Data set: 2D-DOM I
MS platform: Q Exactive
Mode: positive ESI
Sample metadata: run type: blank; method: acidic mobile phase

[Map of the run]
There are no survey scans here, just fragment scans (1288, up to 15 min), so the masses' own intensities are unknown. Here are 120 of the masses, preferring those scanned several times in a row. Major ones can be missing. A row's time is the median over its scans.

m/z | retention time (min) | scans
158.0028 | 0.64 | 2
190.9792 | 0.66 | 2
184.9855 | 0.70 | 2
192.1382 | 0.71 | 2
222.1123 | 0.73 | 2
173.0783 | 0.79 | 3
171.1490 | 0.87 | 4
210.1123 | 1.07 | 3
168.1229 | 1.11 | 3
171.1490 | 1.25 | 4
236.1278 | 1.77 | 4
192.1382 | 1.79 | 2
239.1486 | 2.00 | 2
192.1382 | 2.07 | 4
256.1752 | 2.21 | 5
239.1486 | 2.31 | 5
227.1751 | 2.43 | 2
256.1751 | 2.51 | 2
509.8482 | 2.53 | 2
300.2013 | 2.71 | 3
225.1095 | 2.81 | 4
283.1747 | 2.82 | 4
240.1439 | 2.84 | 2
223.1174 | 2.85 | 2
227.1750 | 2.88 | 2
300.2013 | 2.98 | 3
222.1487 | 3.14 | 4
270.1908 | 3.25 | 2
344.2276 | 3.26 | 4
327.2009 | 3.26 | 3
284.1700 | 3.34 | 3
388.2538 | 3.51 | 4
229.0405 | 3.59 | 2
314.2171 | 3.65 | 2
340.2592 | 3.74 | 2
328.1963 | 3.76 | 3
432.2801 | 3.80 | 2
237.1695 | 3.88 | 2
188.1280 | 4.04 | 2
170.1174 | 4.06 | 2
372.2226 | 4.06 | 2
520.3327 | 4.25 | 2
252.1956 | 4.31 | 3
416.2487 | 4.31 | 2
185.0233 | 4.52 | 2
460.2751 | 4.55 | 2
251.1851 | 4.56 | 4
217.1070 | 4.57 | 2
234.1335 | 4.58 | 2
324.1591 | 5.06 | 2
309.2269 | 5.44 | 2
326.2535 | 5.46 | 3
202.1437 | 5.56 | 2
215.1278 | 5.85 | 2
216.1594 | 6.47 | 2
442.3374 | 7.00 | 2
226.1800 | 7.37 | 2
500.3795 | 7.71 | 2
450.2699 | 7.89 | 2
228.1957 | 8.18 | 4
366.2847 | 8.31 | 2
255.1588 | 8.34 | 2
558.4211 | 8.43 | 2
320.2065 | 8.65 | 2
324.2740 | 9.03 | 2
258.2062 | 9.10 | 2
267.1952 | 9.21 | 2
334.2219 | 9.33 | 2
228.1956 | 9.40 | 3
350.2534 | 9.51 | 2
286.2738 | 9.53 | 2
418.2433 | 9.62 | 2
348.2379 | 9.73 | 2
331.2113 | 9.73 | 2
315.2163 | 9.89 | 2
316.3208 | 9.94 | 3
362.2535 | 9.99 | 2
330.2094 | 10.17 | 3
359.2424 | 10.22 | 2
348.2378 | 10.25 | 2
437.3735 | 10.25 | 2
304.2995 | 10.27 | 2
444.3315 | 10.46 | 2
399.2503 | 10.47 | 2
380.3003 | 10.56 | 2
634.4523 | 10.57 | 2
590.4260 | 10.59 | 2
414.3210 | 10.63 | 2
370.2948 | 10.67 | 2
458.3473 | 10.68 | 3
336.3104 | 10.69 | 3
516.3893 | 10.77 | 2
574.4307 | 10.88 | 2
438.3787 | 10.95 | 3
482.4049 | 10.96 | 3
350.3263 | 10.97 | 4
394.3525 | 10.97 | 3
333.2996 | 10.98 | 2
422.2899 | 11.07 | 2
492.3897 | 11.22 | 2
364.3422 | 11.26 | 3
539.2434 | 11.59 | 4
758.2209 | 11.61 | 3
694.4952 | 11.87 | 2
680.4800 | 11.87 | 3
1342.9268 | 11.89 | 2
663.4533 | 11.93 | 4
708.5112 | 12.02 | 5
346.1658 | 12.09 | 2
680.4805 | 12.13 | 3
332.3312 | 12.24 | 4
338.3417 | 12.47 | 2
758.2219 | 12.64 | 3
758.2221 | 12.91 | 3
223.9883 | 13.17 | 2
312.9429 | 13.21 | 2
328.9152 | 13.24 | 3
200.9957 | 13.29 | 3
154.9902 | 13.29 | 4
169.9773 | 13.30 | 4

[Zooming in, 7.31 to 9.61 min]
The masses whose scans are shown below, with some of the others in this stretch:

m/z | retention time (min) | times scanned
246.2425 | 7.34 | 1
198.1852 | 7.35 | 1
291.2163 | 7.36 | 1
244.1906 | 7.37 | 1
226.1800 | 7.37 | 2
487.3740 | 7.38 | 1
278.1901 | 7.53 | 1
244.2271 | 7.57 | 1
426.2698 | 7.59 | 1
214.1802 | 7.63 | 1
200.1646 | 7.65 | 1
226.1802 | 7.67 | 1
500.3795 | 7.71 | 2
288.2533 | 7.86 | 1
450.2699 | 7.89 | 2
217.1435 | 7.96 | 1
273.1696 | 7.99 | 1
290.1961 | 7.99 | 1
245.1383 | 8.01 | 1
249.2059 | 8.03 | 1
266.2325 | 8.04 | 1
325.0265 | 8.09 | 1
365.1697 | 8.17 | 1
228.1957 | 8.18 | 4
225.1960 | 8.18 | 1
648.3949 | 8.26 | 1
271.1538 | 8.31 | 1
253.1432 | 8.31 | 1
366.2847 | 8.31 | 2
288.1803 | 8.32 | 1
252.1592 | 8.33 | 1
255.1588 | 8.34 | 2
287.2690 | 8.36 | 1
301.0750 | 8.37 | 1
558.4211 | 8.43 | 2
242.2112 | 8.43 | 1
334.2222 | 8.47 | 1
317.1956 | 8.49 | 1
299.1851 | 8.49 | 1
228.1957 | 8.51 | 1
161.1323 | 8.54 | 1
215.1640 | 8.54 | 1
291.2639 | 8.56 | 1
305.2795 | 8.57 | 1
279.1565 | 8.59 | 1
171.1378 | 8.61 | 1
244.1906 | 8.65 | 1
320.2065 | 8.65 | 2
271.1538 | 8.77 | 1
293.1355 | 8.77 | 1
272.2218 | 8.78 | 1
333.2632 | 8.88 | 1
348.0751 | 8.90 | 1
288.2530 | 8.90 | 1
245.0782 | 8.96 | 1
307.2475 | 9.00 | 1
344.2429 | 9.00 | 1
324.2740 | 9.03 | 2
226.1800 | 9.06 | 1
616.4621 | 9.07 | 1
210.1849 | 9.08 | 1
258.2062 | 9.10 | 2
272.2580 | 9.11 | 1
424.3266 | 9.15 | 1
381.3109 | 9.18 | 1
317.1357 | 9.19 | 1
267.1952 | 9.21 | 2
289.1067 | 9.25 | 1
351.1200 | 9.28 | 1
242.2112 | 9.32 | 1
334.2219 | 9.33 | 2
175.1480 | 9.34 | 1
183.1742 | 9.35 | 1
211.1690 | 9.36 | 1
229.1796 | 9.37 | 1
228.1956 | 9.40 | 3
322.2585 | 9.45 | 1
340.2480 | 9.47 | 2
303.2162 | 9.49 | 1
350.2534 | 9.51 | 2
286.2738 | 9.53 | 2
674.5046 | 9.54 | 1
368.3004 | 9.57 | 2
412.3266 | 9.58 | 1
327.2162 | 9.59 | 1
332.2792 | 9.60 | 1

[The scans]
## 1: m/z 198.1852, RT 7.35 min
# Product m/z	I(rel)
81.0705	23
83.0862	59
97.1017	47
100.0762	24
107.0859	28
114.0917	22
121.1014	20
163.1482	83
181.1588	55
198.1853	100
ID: The ion is C12H24NO+.
Annotated peaks:
- 198.1853 = C12H24NO+ precursor
- 181.1588 = C12H21O+ loss of NH3
- 163.1482 = C12H19+ loss of H2O + NH3
- 121.1014 = C9H13+
- 114.0917 = C6H12NO+ loss of C6H12
- 107.0859 = C8H11+
- 100.0762 = C5H10NO+ loss of C7H14
- 97.1017 = C7H13+
- 83.0862 = C6H11+
- 81.0705 = C6H9+

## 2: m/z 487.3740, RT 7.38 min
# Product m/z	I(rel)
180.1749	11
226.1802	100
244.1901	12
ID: The ion is C26H51N2O6+.
Annotated peaks:
- 226.1802 = C13H24NO2+
- 180.1749 = C12H22N+

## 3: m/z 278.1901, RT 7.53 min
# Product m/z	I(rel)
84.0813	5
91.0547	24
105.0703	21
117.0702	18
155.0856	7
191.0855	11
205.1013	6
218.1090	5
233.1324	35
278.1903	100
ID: Putatively Amitriptyline (C20H23N, [M+H]+): CN(C)CCC=C1c2ccccc2CCc2ccccc21 Stereochemistry is not determined. Class: Dibenzocycloheptenes.
Annotated peaks:
- 278.1903 = C20H24N+ precursor
- 233.1324 = C18H17+ loss of C2H7N
- 218.1090 = C17H14+•
- 205.1013 = C16H13+ (*C=C1c2ccccc2CCc2ccccc21)
- 191.0855 = C15H11+ loss of C5H13N
- 155.0856 = C12H11+
- 117.0702 = C9H9+
- 105.0703 = C8H9+
- 91.0547 = C7H7+ benzyl/tropylium
- 84.0813 = C5H10N+

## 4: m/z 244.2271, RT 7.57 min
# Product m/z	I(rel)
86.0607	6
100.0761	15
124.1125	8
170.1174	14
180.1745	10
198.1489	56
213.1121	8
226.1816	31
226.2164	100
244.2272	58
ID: Likely formula C14H29NO2 ([M+H]+, ion C14H30NO2+).
Annotated peaks:
- 244.2272 = C14H30NO2+ precursor
- 226.2164 = C14H28NO+ loss of H2O
- 180.1745 = C12H22N+
- 124.1125 = C8H14N+
- 100.0761 = C5H10NO+
- 86.0607 = C4H8NO+

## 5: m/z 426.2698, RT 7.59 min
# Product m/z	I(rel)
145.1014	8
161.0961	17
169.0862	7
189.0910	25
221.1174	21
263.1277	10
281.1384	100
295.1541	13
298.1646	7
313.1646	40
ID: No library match. Formula candidates: C19H40NO9+, score 0.37. By mass alone: 145.1014 C11H13+.

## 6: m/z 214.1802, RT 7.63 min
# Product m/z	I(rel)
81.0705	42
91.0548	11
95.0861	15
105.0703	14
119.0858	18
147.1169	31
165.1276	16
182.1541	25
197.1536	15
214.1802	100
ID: The ion is C12H24NO2+.
Annotated peaks:
- 214.1802 = C12H24NO2+ precursor
- 197.1536 = C12H21O2+ loss of NH3
- 182.1541 = C11H20NO+ loss of CH4O
- 165.1276 = C11H17O+
- 147.1169 = C11H15+
- 119.0858 = C9H11+
- 105.0703 = C8H9+
- 95.0861 = C7H11+
- 91.0548 = C7H7+
- 81.0705 = C6H9+

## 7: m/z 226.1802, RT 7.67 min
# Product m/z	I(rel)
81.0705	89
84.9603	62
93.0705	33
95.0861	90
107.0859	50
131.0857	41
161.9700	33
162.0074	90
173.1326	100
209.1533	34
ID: The ion is C13H24NO2+.
Annotated peaks:
- 209.1533 = C13H21O2+ loss of NH3
- 173.1326 = C13H17+ loss of 2 H2O + NH3
- 131.0857 = C10H11+
- 107.0859 = C8H11+
- 95.0861 = C7H11+
- 93.0705 = C7H9+
- 81.0705 = C6H9+

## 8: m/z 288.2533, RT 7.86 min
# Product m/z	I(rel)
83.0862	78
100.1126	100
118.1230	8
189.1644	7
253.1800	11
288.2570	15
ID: The ion is C16H34NO3+. Class: Fatty Acyls.
Annotated peaks:
- 288.2570 = C16H34NO3+ precursor
- 189.1644 = C14H21+
- 118.1230 = C6H16NO+
- 100.1126 = C6H14N+
- 83.0862 = C6H11+

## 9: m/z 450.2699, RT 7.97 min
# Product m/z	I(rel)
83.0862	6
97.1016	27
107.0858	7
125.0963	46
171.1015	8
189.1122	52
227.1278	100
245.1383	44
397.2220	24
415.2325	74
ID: Best ion formula, uncertain: C21H40NO9+.
Annotated peaks:
- 415.2325 = C21H35O8+ loss of H2O + NH3
- 397.2220 = C21H33O7+ loss of 2 H2O + NH3
- 245.1383 = C12H21O5+
- 227.1278 = C12H19O4+
- 189.1122 = C9H17O4+
- 171.1015 = C9H15O3+
- 125.0963 = C8H13O+
- 107.0858 = C8H11+
- 97.1016 = C7H13+
- 83.0862 = C6H11+

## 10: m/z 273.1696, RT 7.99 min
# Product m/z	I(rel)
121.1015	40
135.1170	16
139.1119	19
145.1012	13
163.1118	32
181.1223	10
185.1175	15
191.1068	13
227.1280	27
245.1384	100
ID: Likely formula C14H24O5 ([M+H]+, ion C14H25O5+).
Annotated peaks:
- 245.1384 = C12H21O5+ loss of C2H4
- 227.1280 = C12H19O4+ loss of C2H6O
- 191.1068 = C12H15O2+
- 185.1175 = C10H17O3+ loss of C4H8O2
- 181.1223 = C11H17O2+ loss of C3H8O3
- 163.1118 = C11H15O+
- 145.1012 = C11H13+
- 139.1119 = C9H15O+
- 135.1170 = C10H15+
- 121.1015 = C9H13+

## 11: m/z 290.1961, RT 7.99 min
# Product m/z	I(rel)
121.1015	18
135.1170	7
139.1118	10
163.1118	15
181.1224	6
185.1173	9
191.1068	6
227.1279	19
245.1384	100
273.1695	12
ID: Elutes with scan 10, and the two masses fit one molecule, C14H24O5, as [M+H]+ there and [M+NH4]+ here. So this ion is probably C14H28NO5+.
Annotated peaks:
- 273.1695 = C14H25O5+ loss of NH3
- 245.1384 = C12H21O5+ loss of C2H7N
- 227.1279 = C12H19O4+
- 191.1068 = C12H15O2+
- 185.1173 = C10H17O3+
- 181.1224 = C11H17O2+
- 163.1118 = C11H15O+
- 139.1118 = C9H15O+
- 135.1170 = C10H15+
- 121.1015 = C9H13+

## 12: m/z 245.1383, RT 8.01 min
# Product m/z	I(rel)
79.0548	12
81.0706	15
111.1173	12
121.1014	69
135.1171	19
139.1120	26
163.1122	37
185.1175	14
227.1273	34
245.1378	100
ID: The ion is C12H21O5+.
Annotated peaks:
- 245.1378 = C12H21O5+ precursor
- 227.1273 = C12H19O4+ loss of H2O
- 185.1175 = C10H17O3+ loss of C2H4O2
- 163.1122 = C11H15O+
- 139.1120 = C9H15O+
- 135.1171 = C10H15+
- 121.1014 = C9H13+
- 111.1173 = C8H15+
- 81.0706 = C6H9+
- 79.0548 = C6H7+

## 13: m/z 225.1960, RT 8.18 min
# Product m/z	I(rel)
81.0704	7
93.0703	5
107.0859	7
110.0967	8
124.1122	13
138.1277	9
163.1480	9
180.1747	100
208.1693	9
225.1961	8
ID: Likely formula C13H24N2O ([M+H]+, ion C13H25N2O+).
Annotated peaks:
- 225.1961 = C13H25N2O+ precursor
- 208.1693 = C13H22NO+ loss of NH3
- 180.1747 = C12H22N+ loss of CH3NO
- 163.1480 = C12H19+ loss of CH6N2O
- 138.1277 = C9H16N+ loss of C4H9NO
- 124.1122 = C8H14N+
- 110.0967 = C7H12N+
- 107.0859 = C8H11+
- 93.0703 = C7H9+
- 81.0704 = C6H9+

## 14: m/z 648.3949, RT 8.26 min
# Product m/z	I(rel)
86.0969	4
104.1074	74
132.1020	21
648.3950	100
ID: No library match. Formula candidates: C32H58NO12+, score 0.70. By mass alone: 132.1020 C6H14NO2+, 104.1074 C5H14NO+.

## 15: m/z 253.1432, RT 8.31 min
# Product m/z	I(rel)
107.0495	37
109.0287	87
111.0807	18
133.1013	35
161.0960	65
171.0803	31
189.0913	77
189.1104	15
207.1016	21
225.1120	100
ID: Likely formula C14H20O4 ([M+H]+, ion C14H21O4+).
Candidates for C14H20O4 [M+H]+, with the chance of each:
- 0.08 ethyl 7-(3,5-dioxocyclopenten-1-yl)heptanoate, CCOC(=O)CCCCCCC1=CC(=O)CC1=O
- 0.08 CCOC(=O)CCCCCCC1C(=O)C=CC1=O (in silico)
- 0.84 none of these
Annotated peaks:
- 225.1120 = C12H17O4+ loss of C2H4
- 207.1016 = C12H15O3+ loss of C2H6O
- 189.0913 = C12H13O2+
- 171.0803 = C12H11O+
- 161.0960 = C11H13O+ loss of C3H8O3
- 133.1013 = C10H13+
- 111.0807 = C7H11O+
- 109.0287 = C6H5O2+
- 107.0495 = C7H7O+

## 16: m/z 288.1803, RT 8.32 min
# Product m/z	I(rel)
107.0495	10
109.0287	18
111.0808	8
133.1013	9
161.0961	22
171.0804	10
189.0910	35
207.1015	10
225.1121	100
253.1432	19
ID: The ion is C14H26NO5+.
Annotated peaks:
- 253.1432 = C14H21O4+ loss of H2O + NH3
- 225.1121 = C12H17O4+
- 207.1015 = C12H15O3+
- 189.0910 = C12H13O2+
- 171.0804 = C12H11O+
- 161.0961 = C11H13O+
- 133.1013 = C10H13+
- 111.0808 = C7H11O+
- 109.0287 = C6H5O2+
- 107.0495 = C7H7O+

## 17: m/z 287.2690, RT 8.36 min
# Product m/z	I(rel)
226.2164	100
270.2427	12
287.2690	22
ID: Likely formula C16H34N2O2 ([M+H]+, ion C16H35N2O2+).
Candidates for C16H34N2O2 [M+H]+, with the chance of each:
- 0.23 N-[2-(2-hydroxyethylamino)ethyl]dodecanamide, CCCCCCCCCCCC(=O)NCCNCCO
- 0.77 none of these
Annotated peaks:
- 287.2690 = C16H35N2O2+ precursor
- 270.2427 = C16H32NO2+ loss of NH3
- 226.2164 = C14H28NO+ loss of C2H7NO

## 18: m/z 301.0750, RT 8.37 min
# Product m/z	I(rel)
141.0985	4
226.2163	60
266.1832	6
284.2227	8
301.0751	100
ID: Best ion formula, uncertain: C18H15NaOP+. This ion alone may not settle the call.

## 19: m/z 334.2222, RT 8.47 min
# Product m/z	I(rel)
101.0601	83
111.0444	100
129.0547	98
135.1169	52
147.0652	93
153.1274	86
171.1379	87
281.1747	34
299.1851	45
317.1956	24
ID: Likely formula C16H28O6 ([M+NH4]+, ion C16H32NO6+).
Candidates for C16H28O6 [M+NH4]+, with the chance of each:
- 0.17 O=C(O)CCCCCCCCCOC(=O)CCCCC(=O)O (in silico)
- 0.83 none of these
Annotated peaks:
- 317.1956 = C16H29O6+ loss of NH3
- 299.1851 = C16H27O5+ loss of H2O + NH3
- 281.1747 = C16H25O4+ loss of 2 H2O + NH3
- 171.1379 = C10H19O2+
- 153.1274 = C10H17O+
- 147.0652 = C6H11O4+
- 135.1169 = C10H15+
- 129.0547 = C6H9O3+
- 111.0444 = C6H7O2+
- 101.0601 = C5H9O2+

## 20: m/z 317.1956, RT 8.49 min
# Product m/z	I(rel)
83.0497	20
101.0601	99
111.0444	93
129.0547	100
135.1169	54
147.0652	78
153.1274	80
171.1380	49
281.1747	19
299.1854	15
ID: Appears at about the same time as scan 19, and the two masses fit one molecule, C16H28O6, as [M+NH4]+ there and [M+H]+ here. The ion is then C16H29O6+.
Annotated peaks:
- 299.1854 = C16H27O5+ loss of H2O
- 281.1747 = C16H25O4+ loss of 2 H2O
- 153.1274 = C10H17O+
- 147.0652 = C6H11O4+
- 135.1169 = C10H15+
- 129.0547 = C6H9O3+
- 101.0601 = C5H9O2+
- 83.0497 = C5H7O+

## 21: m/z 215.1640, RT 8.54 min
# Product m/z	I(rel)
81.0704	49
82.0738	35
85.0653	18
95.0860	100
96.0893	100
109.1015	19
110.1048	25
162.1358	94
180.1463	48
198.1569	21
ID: Likely formula C12H22O3 ([M+H]+, ion C12H23O3+). Some main peaks are unassigned, so the spectrum may be mixed.

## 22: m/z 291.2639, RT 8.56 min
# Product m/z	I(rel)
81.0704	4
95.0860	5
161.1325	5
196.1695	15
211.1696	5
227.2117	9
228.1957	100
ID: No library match. Formula candidates: C15H35N2O3+, score 0.54. The first would be C15H34N2O3 as [M+H]+. Under C15H35N2O3+: peaks explained: 228.1957 C13H26NO2+, 227.2117 C13H27N2O+, 196.1695 C12H22NO+, 95.0860 C7H11+, 81.0704 C6H9+.

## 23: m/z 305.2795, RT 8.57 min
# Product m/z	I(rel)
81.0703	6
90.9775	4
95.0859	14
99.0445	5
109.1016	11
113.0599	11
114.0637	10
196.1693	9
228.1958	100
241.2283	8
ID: Best ion formula, uncertain: C16H37N2O3+. This ion alone may not settle the call.
Annotated peaks:
- 241.2283 = C14H29N2O+
- 228.1958 = C13H26NO2+
- 113.0599 = C6H9O2+
- 109.1016 = C8H13+
- 99.0445 = C5H7O2+
- 95.0859 = C7H11+
- 81.0703 = C6H9+

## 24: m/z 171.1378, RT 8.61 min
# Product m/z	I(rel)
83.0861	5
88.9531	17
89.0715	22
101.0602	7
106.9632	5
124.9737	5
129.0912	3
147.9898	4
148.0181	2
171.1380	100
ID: Likely formula C10H18O2 ([M+H]+, ion C10H19O2+).

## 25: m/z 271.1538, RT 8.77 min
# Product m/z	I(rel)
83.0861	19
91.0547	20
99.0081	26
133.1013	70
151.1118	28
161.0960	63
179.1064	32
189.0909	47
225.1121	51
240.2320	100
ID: The ion is C14H23O5+. May be an in-source fragment.
Annotated peaks:
- 225.1121 = C12H17O4+ loss of C2H6O
- 189.0909 = C12H13O2+
- 179.1064 = C11H15O2+ loss of C3H8O3
- 161.0960 = C11H13O+
- 151.1118 = C10H15O+
- 133.1013 = C10H13+
- 99.0081 = C4H3O3+
- 91.0547 = C7H7+
- 83.0861 = C6H11+

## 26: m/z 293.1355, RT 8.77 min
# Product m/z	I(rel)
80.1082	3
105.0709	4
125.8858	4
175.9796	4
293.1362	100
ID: The ion is C14H22NaO5+. This ion alone may not settle the call.

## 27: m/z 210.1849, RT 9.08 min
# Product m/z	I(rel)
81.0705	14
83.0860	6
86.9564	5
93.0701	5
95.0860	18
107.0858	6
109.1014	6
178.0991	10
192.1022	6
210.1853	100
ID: Best ion formula, uncertain: C13H24NO+.
Annotated peaks:
- 210.1853 = C13H24NO+ precursor
- 109.1014 = C8H13+
- 107.0858 = C8H11+
- 95.0860 = C7H11+
- 93.0701 = C7H9+
- 83.0860 = C6H11+
- 81.0705 = C6H9+

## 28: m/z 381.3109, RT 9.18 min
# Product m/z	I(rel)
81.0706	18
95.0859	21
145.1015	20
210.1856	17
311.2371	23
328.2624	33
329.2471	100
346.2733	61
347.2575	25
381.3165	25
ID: Best ion formula, uncertain: C22H41N2O3+. The call may need more than this one scan.

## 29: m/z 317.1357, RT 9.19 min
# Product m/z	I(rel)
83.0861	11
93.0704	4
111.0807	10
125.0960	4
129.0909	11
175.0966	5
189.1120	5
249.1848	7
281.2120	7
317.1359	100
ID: Best ion formula, uncertain: C16H22NaO5+. This ion alone may not settle the call.
Annotated peaks:
- 317.1359 = C16H22NaO5+ precursor
- 189.1120 = C9H17O4+
- 175.0966 = C8H15O4+
- 129.0909 = C7H13O2+
- 125.0960 = C8H13O+
- 111.0807 = C7H11O+
- 93.0704 = C7H9+
- 83.0861 = C6H11+

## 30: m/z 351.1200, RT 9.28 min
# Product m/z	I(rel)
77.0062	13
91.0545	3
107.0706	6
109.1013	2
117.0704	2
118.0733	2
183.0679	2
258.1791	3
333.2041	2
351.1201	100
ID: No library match. No formula scored well. By mass alone: 117.0704 C9H9+, 109.1013 C8H13+, 107.0706 C4H11O3+, 91.0545 C7H7+.

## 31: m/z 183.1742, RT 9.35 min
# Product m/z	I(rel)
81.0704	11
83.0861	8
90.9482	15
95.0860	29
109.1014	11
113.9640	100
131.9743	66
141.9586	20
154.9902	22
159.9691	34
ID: Likely formula C12H22O ([M+H]+, ion C12H23O+). Some main peaks are unassigned, so the spectrum may be mixed.

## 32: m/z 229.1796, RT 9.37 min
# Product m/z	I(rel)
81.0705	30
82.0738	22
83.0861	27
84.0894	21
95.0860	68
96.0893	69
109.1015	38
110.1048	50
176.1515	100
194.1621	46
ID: Likely formula C13H24O3 ([M+H]+, ion C13H25O3+). Some main peaks are unassigned, so the spectrum may be mixed.

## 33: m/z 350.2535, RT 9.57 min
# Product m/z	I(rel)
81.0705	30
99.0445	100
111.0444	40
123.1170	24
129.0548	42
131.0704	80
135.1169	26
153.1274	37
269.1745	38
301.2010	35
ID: Likely formula C17H32O6 ([M+NH4]+, ion C17H36NO6+).
Annotated peaks:
- 301.2010 = C16H29O5+
- 269.1745 = C15H25O4+
- 153.1274 = C10H17O+
- 135.1169 = C10H15+
- 131.0704 = C6H11O3+
- 129.0548 = C6H9O3+
- 123.1170 = C9H15+
- 111.0444 = C6H7O2+
- 99.0445 = C5H7O2+
- 81.0705 = C6H9+

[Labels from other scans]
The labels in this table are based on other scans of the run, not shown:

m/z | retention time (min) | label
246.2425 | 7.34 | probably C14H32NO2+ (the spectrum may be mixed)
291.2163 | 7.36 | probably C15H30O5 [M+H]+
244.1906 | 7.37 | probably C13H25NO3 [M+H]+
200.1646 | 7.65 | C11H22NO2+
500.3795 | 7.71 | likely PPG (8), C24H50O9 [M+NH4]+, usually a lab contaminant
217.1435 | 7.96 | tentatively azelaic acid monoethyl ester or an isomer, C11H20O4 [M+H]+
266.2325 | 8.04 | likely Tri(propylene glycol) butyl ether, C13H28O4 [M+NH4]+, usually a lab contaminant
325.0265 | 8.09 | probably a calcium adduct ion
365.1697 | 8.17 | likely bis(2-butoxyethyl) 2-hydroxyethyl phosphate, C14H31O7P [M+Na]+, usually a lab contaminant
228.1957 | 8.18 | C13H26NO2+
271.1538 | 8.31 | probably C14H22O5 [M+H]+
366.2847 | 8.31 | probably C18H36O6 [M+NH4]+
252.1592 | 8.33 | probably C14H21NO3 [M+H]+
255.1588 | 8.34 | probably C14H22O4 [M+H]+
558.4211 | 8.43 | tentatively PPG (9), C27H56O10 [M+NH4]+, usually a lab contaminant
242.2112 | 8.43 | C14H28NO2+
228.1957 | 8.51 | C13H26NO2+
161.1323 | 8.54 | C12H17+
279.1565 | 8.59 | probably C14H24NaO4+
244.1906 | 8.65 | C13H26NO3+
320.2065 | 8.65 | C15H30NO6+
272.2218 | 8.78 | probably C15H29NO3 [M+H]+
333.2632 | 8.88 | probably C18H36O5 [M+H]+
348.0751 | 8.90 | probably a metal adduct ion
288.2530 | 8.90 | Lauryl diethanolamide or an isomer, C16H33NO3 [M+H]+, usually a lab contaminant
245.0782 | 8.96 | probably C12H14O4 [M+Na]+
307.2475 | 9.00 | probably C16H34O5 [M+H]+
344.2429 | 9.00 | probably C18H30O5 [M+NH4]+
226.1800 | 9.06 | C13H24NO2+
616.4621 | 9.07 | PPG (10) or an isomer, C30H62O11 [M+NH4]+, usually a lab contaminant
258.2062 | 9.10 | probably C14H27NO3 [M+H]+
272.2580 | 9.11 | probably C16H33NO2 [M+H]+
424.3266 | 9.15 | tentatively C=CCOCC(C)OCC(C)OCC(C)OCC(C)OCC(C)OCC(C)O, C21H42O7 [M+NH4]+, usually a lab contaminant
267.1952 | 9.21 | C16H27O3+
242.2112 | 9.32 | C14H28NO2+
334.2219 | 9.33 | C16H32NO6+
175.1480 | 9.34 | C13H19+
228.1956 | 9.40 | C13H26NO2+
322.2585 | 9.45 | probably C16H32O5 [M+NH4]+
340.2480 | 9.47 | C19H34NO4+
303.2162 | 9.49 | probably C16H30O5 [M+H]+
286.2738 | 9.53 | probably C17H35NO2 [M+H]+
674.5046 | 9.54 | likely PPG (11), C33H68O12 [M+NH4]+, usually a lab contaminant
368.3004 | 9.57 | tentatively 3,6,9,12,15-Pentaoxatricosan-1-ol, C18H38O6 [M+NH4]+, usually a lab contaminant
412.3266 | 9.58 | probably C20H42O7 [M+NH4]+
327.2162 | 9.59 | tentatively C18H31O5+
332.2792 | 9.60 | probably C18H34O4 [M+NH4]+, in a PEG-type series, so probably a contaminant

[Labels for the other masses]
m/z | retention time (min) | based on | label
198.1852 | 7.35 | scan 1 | C12H24NO+
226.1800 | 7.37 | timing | probably [M+H-H2O]+ of the molecule that gives 244.1906 (C13H25NO3)
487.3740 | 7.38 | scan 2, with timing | probably [2M+H]+ of the molecule that gives 244.1906 (C13H25NO3)
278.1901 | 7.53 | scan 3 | putatively Amitriptyline, C20H23N [M+H]+
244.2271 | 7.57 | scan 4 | probably C14H29NO2 [M+H]+
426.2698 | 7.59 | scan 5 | not assigned
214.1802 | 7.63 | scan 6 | C12H24NO2+
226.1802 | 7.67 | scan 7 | C13H24NO2+
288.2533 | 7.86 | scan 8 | C16H34NO3+
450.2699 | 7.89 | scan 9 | tentatively C21H40NO9+
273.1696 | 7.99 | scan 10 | probably C14H24O5 [M+H]+
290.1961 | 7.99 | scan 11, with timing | probably [M+NH4]+ of the molecule that gives 273.1696 (C14H24O5)
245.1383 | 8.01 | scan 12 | C12H21O5+
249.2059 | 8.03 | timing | probably [M+H]+ of the molecule that gives 266.2325 (likely Tri(propylene glycol) butyl ether), usually a lab contaminant
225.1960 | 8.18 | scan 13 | probably C13H24N2O [M+H]+
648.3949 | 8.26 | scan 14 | not assigned
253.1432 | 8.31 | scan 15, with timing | probably [M+H-H2O]+ of the molecule that gives 271.1538 (C14H22O5)
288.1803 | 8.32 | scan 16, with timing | probably [M+NH4]+ of the molecule that gives 271.1538 (C14H22O5)
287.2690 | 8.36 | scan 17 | probably C16H34N2O2 [M+H]+
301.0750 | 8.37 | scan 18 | tentatively C18H15NaOP+
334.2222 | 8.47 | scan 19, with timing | probably [M+NH4]+ of the molecule that gives 317.1956 (C16H28O6)
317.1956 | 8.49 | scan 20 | probably C16H28O6 [M+H]+
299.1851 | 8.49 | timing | probably [M+H-H2O]+ of the molecule that gives 317.1956 (C16H28O6)
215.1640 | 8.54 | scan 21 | probably C12H22O3 [M+H]+ (the spectrum may be mixed)
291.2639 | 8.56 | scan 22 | not assigned
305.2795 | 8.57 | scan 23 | tentatively C16H37N2O3+
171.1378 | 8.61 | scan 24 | probably C10H18O2 [M+H]+
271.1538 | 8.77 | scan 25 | C14H23O5+
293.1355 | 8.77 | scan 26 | probably C14H22NaO5+
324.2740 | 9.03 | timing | probably [M+NH4]+ of the molecule that gives 307.2475 (C16H34O5)
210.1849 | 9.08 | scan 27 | tentatively C13H24NO+
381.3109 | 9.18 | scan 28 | tentatively C22H41N2O3+
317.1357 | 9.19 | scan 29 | tentatively C16H22NaO5+
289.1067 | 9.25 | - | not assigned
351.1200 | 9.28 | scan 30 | not assigned
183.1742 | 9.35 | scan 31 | probably C12H22O [M+H]+ (the spectrum may be mixed)
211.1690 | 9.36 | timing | probably [M+H-H2O]+ of the molecule that gives 229.1796 (C13H24O3)
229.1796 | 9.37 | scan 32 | probably C13H24O3 [M+H]+ (the spectrum may be mixed)
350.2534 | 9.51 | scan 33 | probably C17H32O6 [M+NH4]+

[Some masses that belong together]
- At 7.37 min, 3 masses probably come from one molecule, C13H25NO3: 244.1906 [M+H]+, 226.1800 [M+H-H2O]+ and 487.3740 [2M+H]+.
- At 7.99 min, 2 masses probably come from one molecule, C14H24O5: 273.1696 [M+H]+ and 290.1961 [M+NH4]+.
- At 8.04 min, 2 masses probably come from one molecule, likely Tri(propylene glycol) butyl ether (C13H28O4), usually a lab contaminant: 266.2325 [M+NH4]+ and 249.2059 [M+H]+.
- At 8.31 min, 3 masses probably come from one molecule, C14H22O5: 271.1538 [M+H]+, 288.1803 [M+NH4]+ and 253.1432 [M+H-H2O]+.
- At 8.49 min, 3 masses probably come from one molecule, C16H28O6: 317.1956 [M+H]+, 334.2222 [M+NH4]+ and 299.1851 [M+H-H2O]+.
- At 9.00 min, 2 masses probably come from one molecule, C16H34O5: 307.2475 [M+H]+ and 324.2740 [M+NH4]+.
- At 9.37 min, 2 masses probably come from one molecule, C13H24O3: 229.1796 [M+H]+ and 211.1690 [M+H-H2O]+.